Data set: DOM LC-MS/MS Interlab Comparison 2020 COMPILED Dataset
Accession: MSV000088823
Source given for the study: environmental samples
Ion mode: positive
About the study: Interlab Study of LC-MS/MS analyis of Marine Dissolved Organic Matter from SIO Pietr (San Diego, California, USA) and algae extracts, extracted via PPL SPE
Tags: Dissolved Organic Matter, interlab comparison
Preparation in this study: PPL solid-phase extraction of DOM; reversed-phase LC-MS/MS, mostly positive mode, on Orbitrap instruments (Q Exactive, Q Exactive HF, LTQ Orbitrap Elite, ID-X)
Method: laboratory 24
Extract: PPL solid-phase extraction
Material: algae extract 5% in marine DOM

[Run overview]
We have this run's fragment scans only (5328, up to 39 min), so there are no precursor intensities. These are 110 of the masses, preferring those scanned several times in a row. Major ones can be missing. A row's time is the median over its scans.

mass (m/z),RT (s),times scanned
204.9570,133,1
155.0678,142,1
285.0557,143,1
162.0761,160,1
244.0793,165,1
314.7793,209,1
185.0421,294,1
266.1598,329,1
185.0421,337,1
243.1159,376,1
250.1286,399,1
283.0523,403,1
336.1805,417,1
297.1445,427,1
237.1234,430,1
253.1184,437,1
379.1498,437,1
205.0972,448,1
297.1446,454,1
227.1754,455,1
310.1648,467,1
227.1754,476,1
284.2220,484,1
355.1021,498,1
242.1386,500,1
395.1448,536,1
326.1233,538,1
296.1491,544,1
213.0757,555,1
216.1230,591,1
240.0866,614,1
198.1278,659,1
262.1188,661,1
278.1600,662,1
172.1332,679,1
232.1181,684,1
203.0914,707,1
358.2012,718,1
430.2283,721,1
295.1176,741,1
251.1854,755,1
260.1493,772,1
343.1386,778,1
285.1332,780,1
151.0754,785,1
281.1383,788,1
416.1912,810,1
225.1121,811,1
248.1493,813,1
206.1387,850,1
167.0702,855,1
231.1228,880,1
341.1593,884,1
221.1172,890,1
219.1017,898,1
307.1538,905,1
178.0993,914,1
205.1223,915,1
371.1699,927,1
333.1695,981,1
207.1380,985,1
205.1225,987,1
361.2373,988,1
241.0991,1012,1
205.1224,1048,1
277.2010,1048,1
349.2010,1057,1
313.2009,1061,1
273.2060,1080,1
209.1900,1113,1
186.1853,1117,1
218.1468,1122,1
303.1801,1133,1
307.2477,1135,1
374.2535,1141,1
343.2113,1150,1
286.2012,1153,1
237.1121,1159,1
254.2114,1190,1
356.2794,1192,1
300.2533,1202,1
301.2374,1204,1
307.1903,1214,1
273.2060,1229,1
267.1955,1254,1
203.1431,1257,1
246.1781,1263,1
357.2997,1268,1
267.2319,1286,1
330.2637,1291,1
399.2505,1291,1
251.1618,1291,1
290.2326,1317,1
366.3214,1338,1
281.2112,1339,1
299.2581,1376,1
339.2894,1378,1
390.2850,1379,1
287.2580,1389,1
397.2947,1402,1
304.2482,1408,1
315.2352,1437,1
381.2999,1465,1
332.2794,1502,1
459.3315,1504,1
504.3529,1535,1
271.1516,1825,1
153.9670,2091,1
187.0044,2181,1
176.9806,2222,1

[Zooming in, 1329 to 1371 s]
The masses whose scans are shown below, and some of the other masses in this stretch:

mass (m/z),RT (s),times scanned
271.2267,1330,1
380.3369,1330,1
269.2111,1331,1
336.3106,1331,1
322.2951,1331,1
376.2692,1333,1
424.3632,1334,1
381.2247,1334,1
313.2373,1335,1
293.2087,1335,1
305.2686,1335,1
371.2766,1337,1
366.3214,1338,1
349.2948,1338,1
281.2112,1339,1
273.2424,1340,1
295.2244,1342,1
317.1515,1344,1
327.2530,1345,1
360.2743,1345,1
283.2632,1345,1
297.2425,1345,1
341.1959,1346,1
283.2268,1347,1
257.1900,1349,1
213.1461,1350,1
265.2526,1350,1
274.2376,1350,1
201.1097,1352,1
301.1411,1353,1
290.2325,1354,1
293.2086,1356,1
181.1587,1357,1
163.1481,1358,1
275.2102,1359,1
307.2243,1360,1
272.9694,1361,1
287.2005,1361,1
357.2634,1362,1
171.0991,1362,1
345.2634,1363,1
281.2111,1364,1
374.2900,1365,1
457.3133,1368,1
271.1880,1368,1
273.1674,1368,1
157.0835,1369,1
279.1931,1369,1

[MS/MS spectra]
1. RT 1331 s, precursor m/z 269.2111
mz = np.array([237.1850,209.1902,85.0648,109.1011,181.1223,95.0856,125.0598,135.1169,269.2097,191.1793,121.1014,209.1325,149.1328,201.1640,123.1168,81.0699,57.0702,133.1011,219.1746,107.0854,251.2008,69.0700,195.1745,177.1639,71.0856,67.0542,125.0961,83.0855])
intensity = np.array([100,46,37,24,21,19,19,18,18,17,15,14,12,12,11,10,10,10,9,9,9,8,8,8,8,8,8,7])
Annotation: The ion is C16H29O3+.
Peak assignments: m/z 57.0702 C4H9+; m/z 67.0542 C5H7+; m/z 69.0700 C5H9+; m/z 71.0856 C5H11+ (loss of C11H18O3); m/z 81.0699 C6H9+ (loss of C10H20O3); m/z 83.0855 C6H11+ (loss of C10H18O3); m/z 85.0648 C5H9O+ (loss of C11H20O2); m/z 95.0856 C7H11+ (loss of C9H18O3); m/z 107.0854 C8H11+ (loss of C8H18O3); m/z 109.1011 C8H13+ (loss of C8H16O3); m/z 121.1014 C9H13+ (loss of C7H16O3); m/z 123.1168 C9H15+ (loss of C7H14O3); m/z 125.0598 C7H9O2+ (loss of C9H20O); m/z 125.0961 C8H13O+ (loss of C8H16O2); m/z 133.1011 C10H13+; m/z 135.1169 C10H15+ (loss of C6H14O3); m/z 149.1328 C11H17+ (loss of C5H12O3); m/z 177.1639 C13H21+ (loss of C3H8O3); m/z 181.1223 C11H17O2+ (loss of C5H12O); m/z 191.1793 C14H23+ (loss of C2H6O3); m/z 195.1745 C13H23O+ (loss of C3H6O2); m/z 201.1640 C15H21+; m/z 209.1902 C14H25O+ (loss of C2H4O2); m/z 219.1746 C15H23O+; m/z 237.1850 C15H25O2+ (loss of CH4O); m/z 251.2008 C16H27O2+ (loss of H2O); m/z 269.2097 C16H29O3+ precursor

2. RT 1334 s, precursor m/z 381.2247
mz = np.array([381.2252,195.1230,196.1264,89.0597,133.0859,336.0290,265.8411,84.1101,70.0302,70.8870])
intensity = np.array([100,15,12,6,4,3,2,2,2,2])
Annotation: The ion is C19H34NaO6+. Another ion of the same compound would help confirm this.
Peak assignments: m/z 89.0597 C4H9O2+; m/z 133.0859 C6H13O3+; m/z 195.1230 C8H19O5+ (loss of C11H15NaO); m/z 381.2252 C19H34NaO6+ precursor

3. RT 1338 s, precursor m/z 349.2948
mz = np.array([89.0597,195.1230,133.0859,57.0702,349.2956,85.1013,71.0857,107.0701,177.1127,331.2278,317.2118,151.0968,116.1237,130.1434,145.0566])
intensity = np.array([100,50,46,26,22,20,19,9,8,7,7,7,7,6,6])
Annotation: The ion is C19H41O5+.
Peak assignments: m/z 57.0702 C4H9+; m/z 71.0857 C5H11+; m/z 85.1013 C6H13+; m/z 107.0701 C4H11O3+; m/z 151.0968 C6H15O4+ (loss of C13H26O); m/z 195.1230 C8H19O5+ (loss of C11H22); m/z 349.2956 C19H41O5+ precursor

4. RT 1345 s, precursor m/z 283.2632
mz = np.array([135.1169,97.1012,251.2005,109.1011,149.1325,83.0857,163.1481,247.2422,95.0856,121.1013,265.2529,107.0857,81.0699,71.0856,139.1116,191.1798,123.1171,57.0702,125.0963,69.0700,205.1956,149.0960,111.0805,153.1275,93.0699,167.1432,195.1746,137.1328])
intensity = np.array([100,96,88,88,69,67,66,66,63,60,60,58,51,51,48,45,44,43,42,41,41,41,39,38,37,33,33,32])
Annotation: The ion is C18H35O2+.
Peak assignments: m/z 57.0702 C4H9+; m/z 69.0700 C5H9+; m/z 71.0856 C5H11+; m/z 81.0699 C6H9+; m/z 83.0857 C6H11+; m/z 93.0699 C7H9+; m/z 95.0856 C7H11+ (loss of C11H24O2); m/z 97.1012 C7H13+ (loss of C11H22O2); m/z 107.0857 C8H11+; m/z 109.1011 C8H13+ (loss of C10H22O2); m/z 111.0805 C7H11O+ (loss of C11H24O); m/z 121.1013 C9H13+; m/z 123.1171 C9H15+ (loss of C9H20O2); m/z 125.0963 C8H13O+ (loss of C10H22O); m/z 135.1169 C10H15+; m/z 137.1328 C10H17+ (loss of C8H18O2); m/z 139.1116 C9H15O+ (loss of C9H20O); m/z 149.1325 C11H17+; m/z 153.1275 C10H17O+ (loss of C8H18O); m/z 167.1432 C11H19O+ (loss of C7H16O); m/z 195.1746 C13H23O+ (loss of C5H12O); m/z 205.1956 C15H25+; m/z 247.2422 C18H31+ (loss of 2 H2O); m/z 265.2529 C18H33O+ (loss of H2O)

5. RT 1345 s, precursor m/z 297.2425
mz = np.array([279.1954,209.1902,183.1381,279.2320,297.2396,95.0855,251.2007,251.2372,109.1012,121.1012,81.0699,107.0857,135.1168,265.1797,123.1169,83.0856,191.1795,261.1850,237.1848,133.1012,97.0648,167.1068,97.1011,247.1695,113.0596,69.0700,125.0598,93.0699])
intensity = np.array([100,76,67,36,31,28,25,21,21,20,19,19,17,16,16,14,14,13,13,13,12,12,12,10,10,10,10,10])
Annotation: The ion is C18H33O3+.
Peak assignments: m/z 69.0700 C5H9+; m/z 81.0699 C6H9+; m/z 83.0856 C6H11+; m/z 93.0699 C7H9+; m/z 95.0855 C7H11+; m/z 97.0648 C6H9O+; m/z 97.1011 C7H13+; m/z 107.0857 C8H11+ (loss of C10H22O3); m/z 109.1012 C8H13+ (loss of C10H20O3); m/z 113.0596 C6H9O2+ (loss of C12H24O); m/z 121.1012 C9H13+ (loss of C9H20O3); m/z 123.1169 C9H15+ (loss of C9H18O3); m/z 125.0598 C7H9O2+ (loss of C11H24O); m/z 133.1012 C10H13+; m/z 135.1168 C10H15+ (loss of C8H18O3); m/z 167.1068 C10H15O2+ (loss of C8H18O); m/z 183.1381 C11H19O2+ (loss of C7H14O); m/z 191.1795 C14H23+ (loss of C4H10O3); m/z 209.1902 C14H25O+ (loss of C4H8O2); m/z 237.1848 C15H25O2+ (loss of C3H8O); m/z 251.2007 C16H27O2+ (loss of C2H6O); m/z 251.2372 C17H31O+ (loss of CH2O2); m/z 279.2320 C18H31O2+ (loss of H2O); m/z 297.2396 C18H33O3+ precursor

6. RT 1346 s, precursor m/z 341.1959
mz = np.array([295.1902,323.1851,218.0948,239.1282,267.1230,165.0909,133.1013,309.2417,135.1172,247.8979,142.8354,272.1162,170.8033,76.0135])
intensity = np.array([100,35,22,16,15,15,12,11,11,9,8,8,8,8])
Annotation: Tentative composition C18H29O6+.
Peak assignments: m/z 133.1013 C10H13+; m/z 135.1172 C10H15+; m/z 165.0909 C10H13O2+ (loss of C8H16O4); m/z 239.1282 C13H19O4+ (loss of C5H10O2); m/z 267.1230 C14H19O5+ (loss of C4H10O); m/z 295.1902 C17H27O4+ (loss of CH2O2); m/z 323.1851 C18H27O5+ (loss of H2O)

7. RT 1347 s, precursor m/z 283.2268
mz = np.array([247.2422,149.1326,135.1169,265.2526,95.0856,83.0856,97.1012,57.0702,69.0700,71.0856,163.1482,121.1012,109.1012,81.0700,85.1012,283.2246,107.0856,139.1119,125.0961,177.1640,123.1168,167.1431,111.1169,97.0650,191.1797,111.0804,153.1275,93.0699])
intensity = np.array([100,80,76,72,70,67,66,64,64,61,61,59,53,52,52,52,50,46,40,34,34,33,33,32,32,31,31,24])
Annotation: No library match. No confident formula. Small ions: 167.1431 C11H19O+, 163.1482 C12H19+, 153.1275 C10H17O+, 149.1326 C11H17+, 139.1119 C9H15O+, 135.1169 C10H15+, 125.0961 C8H13O+, 123.1168 C9H15+, 121.1012 C9H13+, 111.1169 C8H15+, 111.0804 C7H11O+, 109.1012 C8H13+, 107.0856 C8H11+, 97.1012 C7H13+, 97.0650 C6H9O+, 95.0856 C7H11+, 93.0699 C7H9+, 85.1012 C6H13+, 83.0856 C6H11+, 81.0700 C6H9+, 71.0856 C5H11+, 69.0700 C5H9+, 57.0702 C4H9+.

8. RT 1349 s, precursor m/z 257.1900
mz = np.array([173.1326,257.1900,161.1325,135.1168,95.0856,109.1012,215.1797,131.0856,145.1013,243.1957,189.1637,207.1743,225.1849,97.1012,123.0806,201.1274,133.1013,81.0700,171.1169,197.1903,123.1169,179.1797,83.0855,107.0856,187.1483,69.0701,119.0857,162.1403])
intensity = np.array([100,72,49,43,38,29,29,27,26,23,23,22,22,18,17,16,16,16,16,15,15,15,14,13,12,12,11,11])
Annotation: The ion is C18H25O+.
Peak assignments: m/z 69.0701 C5H9+ (loss of C13H16O); m/z 81.0700 C6H9+ (loss of C12H16O); m/z 83.0855 C6H11+ (loss of C12H14O); m/z 95.0856 C7H11+ (loss of C11H14O); m/z 97.1012 C7H13+ (loss of C11H12O); m/z 107.0856 C8H11+ (loss of C10H14O); m/z 109.1012 C8H13+ (loss of C10H12O); m/z 119.0857 C9H11+ (loss of C9H14O); m/z 123.0806 C8H11O+ (loss of C10H14); m/z 123.1169 C9H15+ (loss of C9H10O); m/z 131.0856 C10H11+ (loss of C8H14O); m/z 133.1013 C10H13+ (loss of C8H12O); m/z 135.1168 C10H15+ (loss of C8H10O); m/z 145.1013 C11H13+ (loss of C7H12O); m/z 161.1325 C12H17+ (loss of C6H8O); m/z 162.1403 C12H18+•; m/z 171.1169 C13H15+ (loss of C5H10O); m/z 173.1326 C13H17+ (loss of C5H8O); m/z 187.1483 C14H19+ (loss of C4H6O); m/z 189.1637 C14H21+ (loss of C4H4O); m/z 201.1274 C14H17O+ (loss of C4H8); m/z 207.1743 C14H23O+ (loss of C4H2); m/z 215.1797 C16H23+ (loss of C2H2O); m/z 257.1900 C18H25O+ precursor

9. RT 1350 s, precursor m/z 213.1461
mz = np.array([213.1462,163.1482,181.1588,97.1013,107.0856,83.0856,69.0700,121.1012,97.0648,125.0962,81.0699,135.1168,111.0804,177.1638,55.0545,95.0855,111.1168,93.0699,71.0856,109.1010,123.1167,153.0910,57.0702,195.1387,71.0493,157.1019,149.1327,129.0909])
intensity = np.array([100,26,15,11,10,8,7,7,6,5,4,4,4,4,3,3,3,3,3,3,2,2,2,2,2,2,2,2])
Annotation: Tentative composition C10H22NaO3+.
Peak assignments: m/z 55.0545 C4H7+; m/z 57.0702 C4H9+ (loss of C6H13NaO3); m/z 69.0700 C5H9+; m/z 71.0493 C4H7O+; m/z 71.0856 C5H11+ (loss of C5H11NaO3); m/z 81.0699 C6H9+; m/z 83.0856 C6H11+; m/z 93.0699 C7H9+; m/z 95.0855 C7H11+; m/z 97.0648 C6H9O+; m/z 97.1013 C7H13+; m/z 107.0856 C8H11+; m/z 109.1010 C8H13+; m/z 111.0804 C7H11O+; m/z 111.1168 C8H15+; m/z 121.1012 C9H13+; m/z 123.1167 C9H15+; m/z 125.0962 C8H13O+; m/z 129.0909 C7H13O2+; m/z 135.1168 C10H15+; m/z 213.1462 C10H22NaO3+ precursor

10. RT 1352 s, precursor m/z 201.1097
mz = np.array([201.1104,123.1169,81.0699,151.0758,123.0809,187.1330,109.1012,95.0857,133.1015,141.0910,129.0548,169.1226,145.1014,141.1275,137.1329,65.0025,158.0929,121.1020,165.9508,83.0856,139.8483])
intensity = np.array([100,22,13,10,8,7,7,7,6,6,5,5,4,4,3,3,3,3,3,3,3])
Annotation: Tentative composition C8H18NaO4+. The call may need more than this one scan.

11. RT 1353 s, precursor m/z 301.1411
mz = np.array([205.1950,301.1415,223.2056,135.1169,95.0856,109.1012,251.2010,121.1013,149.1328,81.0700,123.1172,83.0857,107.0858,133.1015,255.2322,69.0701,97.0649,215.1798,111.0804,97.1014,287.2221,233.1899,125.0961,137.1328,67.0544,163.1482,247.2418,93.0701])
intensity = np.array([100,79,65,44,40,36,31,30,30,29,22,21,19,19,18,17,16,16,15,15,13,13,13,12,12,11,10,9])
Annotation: The ion is C16H22NaO4+. Another ion of the same compound would help confirm this.
Peak assignments: m/z 67.0544 C5H7+; m/z 69.0701 C5H9+; m/z 81.0700 C6H9+; m/z 83.0857 C6H11+; m/z 93.0701 C7H9+; m/z 95.0856 C7H11+; m/z 97.0649 C6H9O+; m/z 97.1014 C7H13+; m/z 107.0858 C8H11+ (loss of C8H11NaO4); m/z 109.1012 C8H13+ (loss of C8H9NaO4); m/z 111.0804 C7H11O+ (loss of C9H11NaO3); m/z 121.1013 C9H13+ (loss of C7H9NaO4); m/z 123.1172 C9H15+ (loss of C7H7NaO4); m/z 125.0961 C8H13O+ (loss of C8H9NaO3); m/z 133.1015 C10H13+ (loss of C6H9NaO4); m/z 135.1169 C10H15+ (loss of C6H7NaO4); m/z 137.1328 C10H17+ (loss of C6H5NaO4); m/z 149.1328 C11H17+ (loss of C5H5NaO4); m/z 163.1482 C12H19+ (loss of C4H3NaO4); m/z 301.1415 C16H22NaO4+ precursor

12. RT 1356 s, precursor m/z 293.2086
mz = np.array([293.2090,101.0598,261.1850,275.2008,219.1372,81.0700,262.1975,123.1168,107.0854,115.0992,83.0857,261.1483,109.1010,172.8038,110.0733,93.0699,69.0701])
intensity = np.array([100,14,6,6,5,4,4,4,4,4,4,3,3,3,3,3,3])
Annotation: C16H30NaO3+; most likely C16H30O3 as [M+Na]+. No structure assigned. Another ion of the same compound would help confirm this.
Peak assignments: m/z 69.0701 C5H9+; m/z 81.0700 C6H9+; m/z 83.0857 C6H11+; m/z 93.0699 C7H9+; m/z 101.0598 C5H9O2+ (loss of C11H21NaO); m/z 107.0854 C8H11+; m/z 109.1010 C8H13+ (loss of C8H17NaO3); m/z 123.1168 C9H15+ (loss of C7H15NaO3); m/z 293.2090 C16H30NaO3+ precursor

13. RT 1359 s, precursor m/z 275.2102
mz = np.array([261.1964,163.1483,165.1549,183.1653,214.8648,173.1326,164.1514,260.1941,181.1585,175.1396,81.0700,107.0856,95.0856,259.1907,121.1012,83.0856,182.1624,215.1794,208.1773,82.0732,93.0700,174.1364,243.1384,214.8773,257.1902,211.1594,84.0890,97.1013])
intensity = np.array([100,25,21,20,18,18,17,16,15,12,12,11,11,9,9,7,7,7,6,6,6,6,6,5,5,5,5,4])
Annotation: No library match. No confident formula. Small ions: 173.1326 C13H17+, 163.1483 C12H19+, 121.1012 C9H13+, 107.0856 C8H11+, 95.0856 C7H11+, 93.0700 C7H9+, 83.0856 C6H11+, 81.0700 C6H9+.

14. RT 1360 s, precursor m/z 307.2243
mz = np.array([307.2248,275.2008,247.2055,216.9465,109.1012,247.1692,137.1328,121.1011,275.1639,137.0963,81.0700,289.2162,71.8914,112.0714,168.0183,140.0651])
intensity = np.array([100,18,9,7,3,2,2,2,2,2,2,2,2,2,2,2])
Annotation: The ion is C17H32NaO3+. Another ion of the same compound would help confirm this.

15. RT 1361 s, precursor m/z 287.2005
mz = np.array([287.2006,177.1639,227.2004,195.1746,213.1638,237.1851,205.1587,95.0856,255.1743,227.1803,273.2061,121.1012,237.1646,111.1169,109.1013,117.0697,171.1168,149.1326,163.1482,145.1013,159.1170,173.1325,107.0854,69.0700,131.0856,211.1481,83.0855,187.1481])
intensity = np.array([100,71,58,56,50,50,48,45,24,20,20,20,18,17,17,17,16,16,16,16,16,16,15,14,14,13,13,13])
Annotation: The ion is C19H27O2+.
Peak assignments: m/z 69.0700 C5H9+; m/z 83.0855 C6H11+; m/z 95.0856 C7H11+ (loss of C12H16O2); m/z 107.0854 C8H11+ (loss of C11H16O2); m/z 109.1013 C8H13+ (loss of C11H14O2); m/z 111.1169 C8H15+ (loss of C11H12O2); m/z 117.0697 C9H9+ (loss of C10H18O2); m/z 121.1012 C9H13+ (loss of C10H14O2); m/z 131.0856 C10H11+ (loss of C9H16O2); m/z 145.1013 C11H13+ (loss of C8H14O2); m/z 149.1326 C11H17+ (loss of C8H10O2); m/z 159.1170 C12H15+ (loss of C7H12O2); m/z 163.1482 C12H19+ (loss of C7H8O2); m/z 171.1168 C13H15+ (loss of C6H12O2); m/z 173.1325 C13H17+ (loss of C6H10O2); m/z 177.1639 C13H21+ (loss of C6H6O2); m/z 187.1481 C14H19+ (loss of C5H8O2); m/z 195.1746 C13H23O+ (loss of C6H4O); m/z 205.1587 C14H21O+ (loss of C5H6O); m/z 211.1481 C16H19+ (loss of C3H8O2); m/z 213.1638 C16H21+ (loss of C3H6O2); m/z 227.1803 C17H23+ (loss of C2H4O2); m/z 237.1646 C18H21+; m/z 237.1851 C15H25O2+ (loss of C4H2); m/z 255.1743 C18H23O+ (loss of CH4O); m/z 287.2006 C19H27O2+ precursor

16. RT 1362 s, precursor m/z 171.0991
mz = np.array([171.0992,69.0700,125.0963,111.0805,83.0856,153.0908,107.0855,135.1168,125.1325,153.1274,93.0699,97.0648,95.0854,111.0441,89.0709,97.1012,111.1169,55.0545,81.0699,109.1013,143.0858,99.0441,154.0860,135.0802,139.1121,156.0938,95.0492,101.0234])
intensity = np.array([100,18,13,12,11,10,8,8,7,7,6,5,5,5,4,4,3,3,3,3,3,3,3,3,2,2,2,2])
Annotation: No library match. No confident formula. Small ions: 111.0441 C6H7O2+, 99.0441 C5H7O2+, 97.0648 C6H9O+, 95.0492 C6H7O+.

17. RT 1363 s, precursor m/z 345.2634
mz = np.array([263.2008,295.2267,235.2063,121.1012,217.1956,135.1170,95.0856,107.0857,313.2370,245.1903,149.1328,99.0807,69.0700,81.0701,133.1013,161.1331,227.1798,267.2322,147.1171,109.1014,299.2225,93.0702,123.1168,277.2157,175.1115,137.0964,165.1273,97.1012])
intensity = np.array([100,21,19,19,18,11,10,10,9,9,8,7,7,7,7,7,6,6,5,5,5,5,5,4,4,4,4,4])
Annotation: C19H37O5+; most likely C19H36O5 as [M+H]+. No structure assigned. Class: Fatty Acyls.
Peak assignments: m/z 69.0700 C5H9+; m/z 81.0701 C6H9+; m/z 93.0702 C7H9+; m/z 95.0856 C7H11+; m/z 99.0807 C6H11O+; m/z 107.0857 C8H11+; m/z 109.1014 C8H13+; m/z 121.1012 C9H13+; m/z 123.1168 C9H15+; m/z 133.1013 C10H13+; m/z 135.1170 C10H15+; m/z 137.0964 C9H13O+; m/z 147.1171 C11H15+; m/z 149.1328 C11H17+; m/z 161.1331 C12H17+; m/z 175.1115 C12H15O+; m/z 217.1956 C16H25+; m/z 227.1798 C17H23+; m/z 235.2063 C16H27O+; m/z 245.1903 C17H25O+; m/z 263.2008 C17H27O2+; m/z 267.2322 C17H31O2+ (loss of C2H6O3); m/z 277.2157 C18H29O2+; m/z 295.2267 C18H31O3+; m/z 299.2225 C17H31O4+ (loss of C2H6O); m/z 313.2370 C18H33O4+ (loss of CH4O)

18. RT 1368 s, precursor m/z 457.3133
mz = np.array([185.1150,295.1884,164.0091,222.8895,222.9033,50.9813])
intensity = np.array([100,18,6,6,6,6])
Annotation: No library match. No confident formula.

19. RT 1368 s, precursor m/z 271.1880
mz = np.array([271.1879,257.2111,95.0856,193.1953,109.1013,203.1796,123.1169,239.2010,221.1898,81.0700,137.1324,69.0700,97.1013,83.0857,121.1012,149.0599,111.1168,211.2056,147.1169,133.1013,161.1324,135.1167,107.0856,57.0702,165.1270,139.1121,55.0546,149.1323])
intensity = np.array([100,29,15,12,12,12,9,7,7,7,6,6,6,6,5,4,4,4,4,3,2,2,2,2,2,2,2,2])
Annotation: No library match. No confident formula. Small ions: 69.0700 C5H9+, 57.0702 C4H9+, 55.0546 C4H7+.

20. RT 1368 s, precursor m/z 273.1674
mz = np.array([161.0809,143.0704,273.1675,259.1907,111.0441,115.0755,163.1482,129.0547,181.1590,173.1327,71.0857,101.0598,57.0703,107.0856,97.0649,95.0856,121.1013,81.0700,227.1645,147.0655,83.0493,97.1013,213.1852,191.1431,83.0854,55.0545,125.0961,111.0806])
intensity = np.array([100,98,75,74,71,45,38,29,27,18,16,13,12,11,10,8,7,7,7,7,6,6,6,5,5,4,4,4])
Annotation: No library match. No confident formula. Small ions: 173.1327 C13H17+, 163.1482 C12H19+, 121.1013 C9H13+, 107.0856 C8H11+, 97.1013 C7H13+, 95.0856 C7H11+, 81.0700 C6H9+, 71.0857 C5H11+, 57.0703 C4H9+.

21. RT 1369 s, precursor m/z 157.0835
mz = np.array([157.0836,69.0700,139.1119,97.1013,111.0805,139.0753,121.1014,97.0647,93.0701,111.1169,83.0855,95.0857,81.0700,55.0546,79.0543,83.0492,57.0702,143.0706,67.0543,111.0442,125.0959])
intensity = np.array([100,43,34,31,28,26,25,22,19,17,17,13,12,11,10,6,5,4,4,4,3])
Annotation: C6H14NaO3+; most likely C6H14O3 as [M+Na]+. No structure assigned.

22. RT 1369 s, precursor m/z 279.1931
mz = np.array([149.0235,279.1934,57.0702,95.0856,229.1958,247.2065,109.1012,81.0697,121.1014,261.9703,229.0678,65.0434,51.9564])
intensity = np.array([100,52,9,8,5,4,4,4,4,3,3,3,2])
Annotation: The ion is C15H28NaO3+. Another ion of the same compound would help confirm this.

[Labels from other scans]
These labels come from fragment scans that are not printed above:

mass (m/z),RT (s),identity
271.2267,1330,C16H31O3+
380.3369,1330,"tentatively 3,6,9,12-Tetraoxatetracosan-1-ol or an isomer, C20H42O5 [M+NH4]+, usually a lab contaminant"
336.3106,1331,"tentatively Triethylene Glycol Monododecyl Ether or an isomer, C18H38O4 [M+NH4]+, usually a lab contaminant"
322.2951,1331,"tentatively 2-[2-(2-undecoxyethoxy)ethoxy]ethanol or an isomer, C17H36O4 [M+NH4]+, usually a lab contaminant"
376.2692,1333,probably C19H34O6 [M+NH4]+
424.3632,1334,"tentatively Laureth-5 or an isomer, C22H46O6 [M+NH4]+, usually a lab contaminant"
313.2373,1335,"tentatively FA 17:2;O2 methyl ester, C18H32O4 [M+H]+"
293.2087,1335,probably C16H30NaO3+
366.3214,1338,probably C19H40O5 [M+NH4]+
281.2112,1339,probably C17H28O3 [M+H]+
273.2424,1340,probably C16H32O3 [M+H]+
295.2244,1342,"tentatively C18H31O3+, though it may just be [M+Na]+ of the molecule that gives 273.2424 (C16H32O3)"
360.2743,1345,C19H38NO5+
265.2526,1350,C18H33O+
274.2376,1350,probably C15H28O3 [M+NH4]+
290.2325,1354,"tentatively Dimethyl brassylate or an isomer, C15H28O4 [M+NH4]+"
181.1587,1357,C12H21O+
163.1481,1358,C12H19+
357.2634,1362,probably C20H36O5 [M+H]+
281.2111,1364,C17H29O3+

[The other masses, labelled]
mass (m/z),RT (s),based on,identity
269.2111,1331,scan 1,C16H29O3+
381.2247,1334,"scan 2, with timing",probably [M+Na]+ of the molecule that gives 376.2692 (C19H34O6)
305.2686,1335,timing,"probably [M+H]+ of the molecule that gives 322.2951 (tentatively 2-[2-(2-undecoxyethoxy)ethoxy]ethanol or an isomer), usually a lab contaminant"
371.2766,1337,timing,probably [M+Na]+ of the molecule that gives 366.3214 (C19H40O5)
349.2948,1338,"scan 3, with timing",probably [M+H]+ of the molecule that gives 366.3214 (C19H40O5)
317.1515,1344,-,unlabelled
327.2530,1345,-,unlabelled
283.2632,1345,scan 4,C18H35O2+
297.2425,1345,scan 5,C18H33O3+
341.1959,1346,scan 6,tentatively C18H29O6+
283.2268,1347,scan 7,unlabelled
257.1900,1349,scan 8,C18H25O+
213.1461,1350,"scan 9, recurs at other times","tentatively C10H22NaO3+ (perhaps background, or a peak's tail)"
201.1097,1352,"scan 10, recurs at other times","tentatively C8H18NaO4+ (perhaps background, or a peak's tail)"
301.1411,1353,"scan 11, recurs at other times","probably C16H22NaO4+ (perhaps background, or a peak's tail)"
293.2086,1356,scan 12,probably C16H30O3 [M+Na]+
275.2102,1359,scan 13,unlabelled
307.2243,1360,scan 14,probably C17H32NaO3+
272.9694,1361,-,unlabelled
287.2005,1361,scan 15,C19H27O2+
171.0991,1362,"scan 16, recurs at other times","unlabelled (perhaps background, or a peak's tail)"
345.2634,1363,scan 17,probably C19H36O5 [M+H]+
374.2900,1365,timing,probably [M+NH4]+ of the molecule that gives 357.2634 (C20H36O5)
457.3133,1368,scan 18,unlabelled
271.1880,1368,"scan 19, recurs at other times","unlabelled (perhaps background, or a peak's tail)"
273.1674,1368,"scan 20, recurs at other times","unlabelled (perhaps background, or a peak's tail)"
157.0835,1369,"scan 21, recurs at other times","probably C6H14O3 [M+Na]+ (perhaps background, or a peak's tail)"
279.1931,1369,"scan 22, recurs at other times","probably C15H28NaO3+ (perhaps background, or a peak's tail)"

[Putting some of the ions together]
- At 1331 s, 2 masses probably come from one molecule, tentatively 2-[2-(2-undecoxyethoxy)ethoxy]ethanol or an isomer (C17H36O4), usually a lab contaminant: 322.2951 [M+NH4]+ and 305.2686 [M+H]+.
- At 1333 s, 2 masses probably come from one molecule, C19H34O6: 376.2692 [M+NH4]+ and 381.2247 [M+Na]+.
- At 1338 s, 3 masses probably come from one molecule, C19H40O5: 366.3214 [M+NH4]+, 349.2948 [M+H]+ and 371.2766 [M+Na]+.
- At 1362 s, 2 masses probably come from one molecule, C20H36O5: 357.2634 [M+H]+ and 374.2900 [M+NH4]+.